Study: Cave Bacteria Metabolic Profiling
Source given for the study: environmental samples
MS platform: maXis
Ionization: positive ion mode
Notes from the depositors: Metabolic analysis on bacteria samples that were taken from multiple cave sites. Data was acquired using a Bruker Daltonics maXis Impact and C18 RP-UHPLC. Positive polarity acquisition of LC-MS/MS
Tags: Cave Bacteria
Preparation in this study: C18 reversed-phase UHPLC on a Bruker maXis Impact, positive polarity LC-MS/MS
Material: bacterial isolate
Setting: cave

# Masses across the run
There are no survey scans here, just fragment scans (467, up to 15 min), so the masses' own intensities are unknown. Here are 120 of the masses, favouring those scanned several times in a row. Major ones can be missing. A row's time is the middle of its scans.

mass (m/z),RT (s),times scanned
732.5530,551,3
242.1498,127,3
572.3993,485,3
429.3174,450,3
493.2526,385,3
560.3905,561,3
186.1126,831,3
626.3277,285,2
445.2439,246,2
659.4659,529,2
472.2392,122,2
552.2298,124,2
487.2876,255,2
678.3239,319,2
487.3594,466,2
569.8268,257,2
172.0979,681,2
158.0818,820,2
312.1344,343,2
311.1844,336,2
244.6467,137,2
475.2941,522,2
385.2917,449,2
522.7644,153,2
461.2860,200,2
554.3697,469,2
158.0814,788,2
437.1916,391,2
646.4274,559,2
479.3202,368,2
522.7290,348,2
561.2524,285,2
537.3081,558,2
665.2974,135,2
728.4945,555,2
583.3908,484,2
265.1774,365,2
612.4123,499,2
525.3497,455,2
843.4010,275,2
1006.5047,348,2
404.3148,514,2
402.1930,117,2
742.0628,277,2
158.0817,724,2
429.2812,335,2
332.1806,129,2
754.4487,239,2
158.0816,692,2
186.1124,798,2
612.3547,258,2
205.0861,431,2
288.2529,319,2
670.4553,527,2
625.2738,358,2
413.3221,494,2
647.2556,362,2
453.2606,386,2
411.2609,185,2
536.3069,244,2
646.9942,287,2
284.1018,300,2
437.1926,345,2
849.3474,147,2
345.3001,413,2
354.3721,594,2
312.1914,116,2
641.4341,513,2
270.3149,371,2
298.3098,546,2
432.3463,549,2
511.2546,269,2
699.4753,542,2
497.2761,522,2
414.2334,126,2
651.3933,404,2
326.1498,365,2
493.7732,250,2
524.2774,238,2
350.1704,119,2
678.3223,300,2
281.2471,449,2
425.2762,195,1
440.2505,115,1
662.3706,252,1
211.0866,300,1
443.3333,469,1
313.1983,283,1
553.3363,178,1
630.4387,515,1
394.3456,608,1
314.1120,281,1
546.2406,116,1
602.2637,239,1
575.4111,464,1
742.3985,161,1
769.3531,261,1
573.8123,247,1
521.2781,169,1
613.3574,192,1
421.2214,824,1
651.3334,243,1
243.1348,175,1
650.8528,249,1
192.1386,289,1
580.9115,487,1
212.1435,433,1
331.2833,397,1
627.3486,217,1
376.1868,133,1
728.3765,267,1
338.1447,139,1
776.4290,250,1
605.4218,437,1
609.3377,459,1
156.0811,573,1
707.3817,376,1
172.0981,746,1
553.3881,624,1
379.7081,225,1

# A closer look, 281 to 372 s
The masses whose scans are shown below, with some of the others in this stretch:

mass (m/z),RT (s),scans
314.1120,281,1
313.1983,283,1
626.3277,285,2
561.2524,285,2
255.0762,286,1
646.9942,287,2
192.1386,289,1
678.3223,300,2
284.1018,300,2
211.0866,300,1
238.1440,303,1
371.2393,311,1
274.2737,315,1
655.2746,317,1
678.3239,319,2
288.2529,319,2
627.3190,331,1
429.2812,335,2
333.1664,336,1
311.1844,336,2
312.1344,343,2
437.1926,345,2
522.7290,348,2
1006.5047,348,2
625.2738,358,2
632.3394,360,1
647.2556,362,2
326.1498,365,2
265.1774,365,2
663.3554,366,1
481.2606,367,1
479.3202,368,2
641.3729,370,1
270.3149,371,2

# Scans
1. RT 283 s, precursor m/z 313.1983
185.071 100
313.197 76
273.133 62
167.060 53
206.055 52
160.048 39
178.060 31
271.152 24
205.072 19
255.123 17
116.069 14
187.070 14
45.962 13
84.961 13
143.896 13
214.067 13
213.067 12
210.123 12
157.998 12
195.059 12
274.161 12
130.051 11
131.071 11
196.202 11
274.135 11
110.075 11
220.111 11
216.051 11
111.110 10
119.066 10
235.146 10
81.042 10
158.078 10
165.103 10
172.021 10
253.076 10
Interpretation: Precursor loses C3H6 to 271.152. No formula scored well. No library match.

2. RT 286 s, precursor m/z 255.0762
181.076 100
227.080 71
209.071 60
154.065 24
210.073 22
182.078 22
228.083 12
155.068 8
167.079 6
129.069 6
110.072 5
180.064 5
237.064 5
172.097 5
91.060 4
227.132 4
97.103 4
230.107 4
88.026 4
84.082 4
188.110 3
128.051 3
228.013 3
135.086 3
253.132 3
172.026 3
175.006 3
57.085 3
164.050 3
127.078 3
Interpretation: Ion C14H11N2O3+, likely [M+H]+ of C14H10N2O3; structure open.
Candidates for C14H10N2O3 [M+H]+, with the chance of each: 9H-Pyrido(3,4-b)indole-3-carboxylic acid, 1-acetyl-, CC(=O)c1nc(C(=O)O)cc2c1[nH]c1ccccc12 0.15; O=C(O)c1cc2c([nH]c3ccccc32)c(C=CO)n1 (in silico) 0.10; other 0.75
Peaks: m/z 129.069 C10H9+; m/z 154.065 C11H8N+; m/z 181.076 C12H9N2+ (loss of C2H2O3); m/z 209.071 C13H9N2O+ (loss of CH2O2); m/z 227.080 C13H11N2O2+ (loss of CO); m/z 237.064 C14H9N2O2+ (loss of H2O)

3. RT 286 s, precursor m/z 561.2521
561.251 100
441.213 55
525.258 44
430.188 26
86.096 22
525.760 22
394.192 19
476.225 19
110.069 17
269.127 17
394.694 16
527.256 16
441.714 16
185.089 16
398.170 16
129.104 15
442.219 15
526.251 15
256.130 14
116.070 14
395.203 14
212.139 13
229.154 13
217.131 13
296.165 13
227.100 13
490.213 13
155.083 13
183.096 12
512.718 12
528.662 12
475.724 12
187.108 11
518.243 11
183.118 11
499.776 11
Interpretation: Precursor loses HNCO to 518.243. Low-mass fragments fit 129.104 C6H13N2O+, 116.070 C5H10NO2+, 86.096 C5H12N+. No formula scored well. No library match.

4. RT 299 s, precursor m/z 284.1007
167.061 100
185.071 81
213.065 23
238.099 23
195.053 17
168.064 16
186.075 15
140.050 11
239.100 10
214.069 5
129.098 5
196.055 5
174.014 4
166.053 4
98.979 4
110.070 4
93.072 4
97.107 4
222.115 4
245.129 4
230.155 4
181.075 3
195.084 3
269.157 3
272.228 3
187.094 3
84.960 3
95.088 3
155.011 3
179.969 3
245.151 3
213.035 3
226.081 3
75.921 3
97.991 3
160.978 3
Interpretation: Ion C15H14N3O3+, likely [M+H]+ of C15H13N3O3; structure open. Likely class: Indoles and derivatives.
Candidates for C15H13N3O3 [M+H]+, with the chance of each: 2-(9H-pyrido[3,4-b]indole-3-carbonylamino)propanoic acid, CC(NC(=O)c1cc2c(cn1)[nH]c1ccccc12)C(=O)O 0.51; CC(NC(=O)c1nccc2c1[nH]c1ccccc12)C(=O)O (in silico) 0.08; other 0.41
Peaks: m/z 140.050 C10H6N+; m/z 167.061 C11H7N2+; m/z 185.071 C11H9N2O+ (loss of C4H5NO2); m/z 195.053 C12H7N2O+ (loss of C3H7NO2); m/z 213.065 C12H9N2O2+ (loss of C3H5NO); m/z 238.099 C14H12N3O+ (loss of CH2O2)

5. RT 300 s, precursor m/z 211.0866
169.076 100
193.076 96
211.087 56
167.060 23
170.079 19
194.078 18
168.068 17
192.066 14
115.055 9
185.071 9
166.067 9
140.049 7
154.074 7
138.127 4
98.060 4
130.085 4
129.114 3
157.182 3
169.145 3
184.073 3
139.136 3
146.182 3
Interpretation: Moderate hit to 1-acetyl beta carboline, CC(=O)c1nccc2c1[nH]c1ccccc12; C13H10N2O as [M+H]+. The formula is firmer than the structure. Compound class: Harmala alkaloids.
Peaks: m/z 166.067 C12H8N+ (loss of CH3NO); m/z 167.060 C11H7N2+ (loss of C2H4O); m/z 169.076 C11H9N2+ (loss of C2H2O); m/z 185.071 C11H9N2O+ (loss of C2H2); m/z 193.076 C13H9N2+ (loss of H2O); m/z 211.087 C13H11N2O+ (precursor)

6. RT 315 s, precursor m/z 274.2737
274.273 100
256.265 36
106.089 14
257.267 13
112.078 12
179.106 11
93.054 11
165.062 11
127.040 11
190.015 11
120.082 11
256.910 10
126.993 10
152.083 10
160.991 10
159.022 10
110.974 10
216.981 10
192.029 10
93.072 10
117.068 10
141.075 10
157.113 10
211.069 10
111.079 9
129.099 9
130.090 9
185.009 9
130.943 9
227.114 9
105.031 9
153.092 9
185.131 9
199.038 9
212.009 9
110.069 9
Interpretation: Ion formula probably C16H36NO2+. Some main peaks are unassigned, so the spectrum may be mixed.

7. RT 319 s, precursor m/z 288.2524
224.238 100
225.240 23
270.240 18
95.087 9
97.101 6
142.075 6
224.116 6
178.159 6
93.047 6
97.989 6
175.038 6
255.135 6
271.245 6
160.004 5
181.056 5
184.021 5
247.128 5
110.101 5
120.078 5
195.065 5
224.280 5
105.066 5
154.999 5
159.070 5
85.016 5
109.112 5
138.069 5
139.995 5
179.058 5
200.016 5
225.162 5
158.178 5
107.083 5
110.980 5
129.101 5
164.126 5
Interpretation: The ion is C16H34NO3+.
Peaks: m/z 95.087 C7H11+; m/z 97.101 C7H13+; m/z 224.238 C15H30N+ (loss of CH2O2 + H2O); m/z 270.240 C16H32NO2+ (loss of H2O)

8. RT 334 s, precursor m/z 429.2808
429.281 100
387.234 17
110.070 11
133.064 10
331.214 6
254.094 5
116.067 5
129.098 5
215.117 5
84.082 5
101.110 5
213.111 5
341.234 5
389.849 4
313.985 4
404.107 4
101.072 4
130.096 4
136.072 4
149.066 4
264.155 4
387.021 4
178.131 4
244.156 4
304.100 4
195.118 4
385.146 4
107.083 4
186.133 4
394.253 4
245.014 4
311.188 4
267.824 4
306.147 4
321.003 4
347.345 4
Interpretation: Precursor loses C3H6 to 387.234. Low-mass fragments fit 101.072 C4H9N2O+, 84.082 C5H10N+. No formula scored well. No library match.

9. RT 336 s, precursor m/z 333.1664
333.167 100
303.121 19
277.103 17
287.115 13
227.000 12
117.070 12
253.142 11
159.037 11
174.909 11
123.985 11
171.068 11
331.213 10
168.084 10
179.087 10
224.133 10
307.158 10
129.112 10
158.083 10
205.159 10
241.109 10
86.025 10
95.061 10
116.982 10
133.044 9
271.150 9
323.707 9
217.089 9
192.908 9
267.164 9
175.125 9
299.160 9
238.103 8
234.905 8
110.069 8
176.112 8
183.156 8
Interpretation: The ion is C17H26NaO5+. Another ion of the same compound would help confirm this.

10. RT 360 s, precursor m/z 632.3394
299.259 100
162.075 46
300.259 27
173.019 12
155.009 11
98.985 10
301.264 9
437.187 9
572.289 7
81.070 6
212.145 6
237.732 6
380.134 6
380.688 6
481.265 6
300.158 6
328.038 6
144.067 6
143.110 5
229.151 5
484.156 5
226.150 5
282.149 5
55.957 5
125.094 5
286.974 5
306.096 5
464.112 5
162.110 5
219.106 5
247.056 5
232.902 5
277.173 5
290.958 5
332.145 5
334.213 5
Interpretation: Ion C27H55NO13P+, likely [M+H]+ of C27H54NO13P; structure open. A better scan would help confirm this.
Peaks: m/z 81.070 C6H9+; m/z 98.985 H4O4P+; m/z 144.067 C6H10NO3+; m/z 155.009 C3H8O5P+; m/z 162.075 C6H12NO4+; m/z 173.019 C3H10O6P+; m/z 212.145 C15H18N+; m/z 299.259 C18H35O3+; m/z 334.213 C16H33NO4P+; m/z 380.134 C11H27NO11P+; m/z 572.289 C24H47NO12P+ (loss of C3H8O)

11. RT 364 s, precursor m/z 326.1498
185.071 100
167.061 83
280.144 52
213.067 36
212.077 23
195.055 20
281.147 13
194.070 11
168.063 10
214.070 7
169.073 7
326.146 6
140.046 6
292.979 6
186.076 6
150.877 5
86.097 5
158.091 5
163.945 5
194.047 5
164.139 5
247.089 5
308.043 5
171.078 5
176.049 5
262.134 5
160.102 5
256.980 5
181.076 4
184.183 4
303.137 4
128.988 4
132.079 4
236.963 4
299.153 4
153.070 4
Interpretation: Ion C18H20N3O3+, likely [M+H]+ of C18H19N3O3; structure open.
Candidates for C18H19N3O3 [M+H]+, with the chance of each: CC(C)CC(NC(=O)c1cc2c(cn1)[nH]c1ccccc12)C(=O)O 0.51; CCC(C)C(NC(=O)c1cc2c(cn1)[nH]c1ccccc12)C(=O)O 0.07; other 0.42
Peaks: m/z 86.097 C5H12N+; m/z 140.046 C5H6N3O2+; m/z 153.070 C12H9+; m/z 158.091 C6H12N3O2+; m/z 167.061 C11H7N2+; m/z 171.078 C7H11N2O3+; m/z 181.076 C12H9N2+; m/z 185.071 C11H9N2O+; m/z 194.070 C12H8N3+; m/z 195.055 C12H7N2O+; m/z 213.067 C12H9N2O2+; m/z 247.089 C16H11N2O+; m/z 262.134 C17H16N3+ (loss of CH2O2 + H2O); m/z 280.144 C17H18N3O+ (loss of CH2O2); m/z 326.146 C18H20N3O3+ (precursor)

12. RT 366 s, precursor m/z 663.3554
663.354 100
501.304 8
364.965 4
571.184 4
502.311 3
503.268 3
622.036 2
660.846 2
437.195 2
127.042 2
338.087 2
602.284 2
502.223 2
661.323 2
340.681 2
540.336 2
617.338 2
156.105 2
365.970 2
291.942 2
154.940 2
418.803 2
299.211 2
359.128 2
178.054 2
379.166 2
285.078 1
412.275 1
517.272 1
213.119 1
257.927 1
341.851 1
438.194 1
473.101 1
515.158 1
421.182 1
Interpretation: The ion is C30H56NaO14+. Another ion of the same compound would help confirm this.

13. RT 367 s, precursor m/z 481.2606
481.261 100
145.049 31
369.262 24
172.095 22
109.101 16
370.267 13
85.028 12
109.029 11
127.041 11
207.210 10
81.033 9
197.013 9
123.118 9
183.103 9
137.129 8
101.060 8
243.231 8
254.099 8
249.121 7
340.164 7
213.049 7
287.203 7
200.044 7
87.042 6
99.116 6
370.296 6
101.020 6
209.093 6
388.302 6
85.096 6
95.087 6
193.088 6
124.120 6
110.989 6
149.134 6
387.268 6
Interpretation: Low-mass fragments fit 149.134 C11H17+, 123.118 C9H15+, 99.116 C7H15+, 95.087 C7H11+, 87.042 C4H7O2+. No formula scored well. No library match.

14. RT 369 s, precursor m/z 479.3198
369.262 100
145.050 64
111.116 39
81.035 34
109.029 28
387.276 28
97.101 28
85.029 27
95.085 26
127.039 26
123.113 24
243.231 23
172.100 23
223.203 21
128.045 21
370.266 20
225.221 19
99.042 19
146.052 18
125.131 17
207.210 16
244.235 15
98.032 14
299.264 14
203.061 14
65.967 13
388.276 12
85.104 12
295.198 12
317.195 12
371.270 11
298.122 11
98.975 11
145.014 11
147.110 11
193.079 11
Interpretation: Ion C24H47O9+, likely [M+H]+ of C24H46O9; structure open. A better scan would help confirm this.
Peaks: m/z 81.035 C5H5O+; m/z 85.029 C4H5O2+; m/z 95.085 C7H11+; m/z 97.101 C7H13+; m/z 99.042 C5H7O2+; m/z 109.029 C6H5O2+; m/z 111.116 C8H15+; m/z 125.131 C9H17+; m/z 127.039 C6H7O3+; m/z 145.014 C5H5O5+; m/z 145.050 C6H9O4+; m/z 207.210 C15H27+; m/z 223.203 C15H27O+; m/z 225.221 C15H29O+; m/z 243.231 C15H31O2+; m/z 317.195 C16H29O6+; m/z 369.262 C21H37O5+; m/z 387.276 C21H39O6+ (loss of C3H8O3)

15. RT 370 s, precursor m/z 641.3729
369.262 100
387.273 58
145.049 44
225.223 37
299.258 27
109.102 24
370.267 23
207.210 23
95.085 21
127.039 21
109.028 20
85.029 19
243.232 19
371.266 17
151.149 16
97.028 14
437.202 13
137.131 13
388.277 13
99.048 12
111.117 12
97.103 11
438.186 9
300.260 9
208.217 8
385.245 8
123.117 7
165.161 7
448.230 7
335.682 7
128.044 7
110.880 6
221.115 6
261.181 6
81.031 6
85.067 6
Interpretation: Ion C30H57O14+, likely [M+H]+ of C30H56O14; structure open.
Peaks: m/z 85.029 C4H5O2+; m/z 95.085 C7H11+; m/z 97.028 C5H5O2+; m/z 97.103 C7H13+; m/z 109.028 C6H5O2+; m/z 109.102 C8H13+; m/z 111.117 C8H15+; m/z 123.117 C9H15+; m/z 127.039 C6H7O3+; m/z 137.131 C10H17+; m/z 145.049 C6H9O4+; m/z 151.149 C11H19+; m/z 207.210 C15H27+; m/z 225.223 C15H29O+; m/z 243.232 C15H31O2+; m/z 299.258 C18H35O3+; m/z 369.262 C21H37O5+; m/z 385.245 C17H37O9+; m/z 387.273 C21H39O6+; m/z 437.202 C19H33O11+

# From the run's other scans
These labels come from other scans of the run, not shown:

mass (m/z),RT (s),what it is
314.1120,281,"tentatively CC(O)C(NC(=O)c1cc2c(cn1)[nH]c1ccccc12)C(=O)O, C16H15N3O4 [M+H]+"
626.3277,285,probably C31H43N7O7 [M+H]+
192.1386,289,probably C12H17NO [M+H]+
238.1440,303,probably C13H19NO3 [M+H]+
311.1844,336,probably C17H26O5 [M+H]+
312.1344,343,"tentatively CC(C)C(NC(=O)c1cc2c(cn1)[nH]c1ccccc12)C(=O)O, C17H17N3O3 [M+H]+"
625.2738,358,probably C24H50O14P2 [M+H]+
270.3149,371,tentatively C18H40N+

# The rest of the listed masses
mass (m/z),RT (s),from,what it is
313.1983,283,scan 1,unlabelled
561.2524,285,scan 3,unlabelled
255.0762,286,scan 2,probably C14H10N2O3 [M+H]+
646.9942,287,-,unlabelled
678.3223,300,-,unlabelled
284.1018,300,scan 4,probably C15H13N3O3 [M+H]+
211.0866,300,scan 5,"tentatively 1-acetyl beta carboline or an isomer, C13H10N2O [M+H]+"
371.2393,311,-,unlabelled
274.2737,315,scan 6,tentatively C16H36NO2+ (the spectrum may be mixed)
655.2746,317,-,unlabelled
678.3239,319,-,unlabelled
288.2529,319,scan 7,C16H34NO3+
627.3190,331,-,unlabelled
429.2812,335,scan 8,unlabelled
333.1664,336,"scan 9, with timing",probably [M+Na]+ of the molecule that gives 311.1844 (C17H26O5)
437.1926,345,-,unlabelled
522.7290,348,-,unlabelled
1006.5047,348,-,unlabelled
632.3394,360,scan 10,probably C27H54NO13P [M+H]+
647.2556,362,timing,probably [M+Na]+ of the molecule that gives 625.2738 (C24H50O14P2)
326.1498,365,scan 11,probably C18H19N3O3 [M+H]+
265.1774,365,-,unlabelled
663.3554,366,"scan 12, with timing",probably [M+Na]+ of the molecule that gives 641.3729 (C30H56O14)
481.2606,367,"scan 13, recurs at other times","unlabelled (perhaps background, or a peak's tail)"
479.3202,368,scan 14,probably C24H46O9 [M+H]+
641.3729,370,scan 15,probably C30H56O14 [M+H]+

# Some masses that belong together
- At 336 s, 2 masses probably come from one molecule, C17H26O5: 311.1844 [M+H]+ and 333.1664 [M+Na]+.
- At 358 s, 2 masses probably come from one molecule, C24H50O14P2: 625.2738 [M+H]+ and 647.2556 [M+Na]+.
- At 370 s, 2 masses probably come from one molecule, C30H56O14: 641.3729 [M+H]+ and 663.3554 [M+Na]+.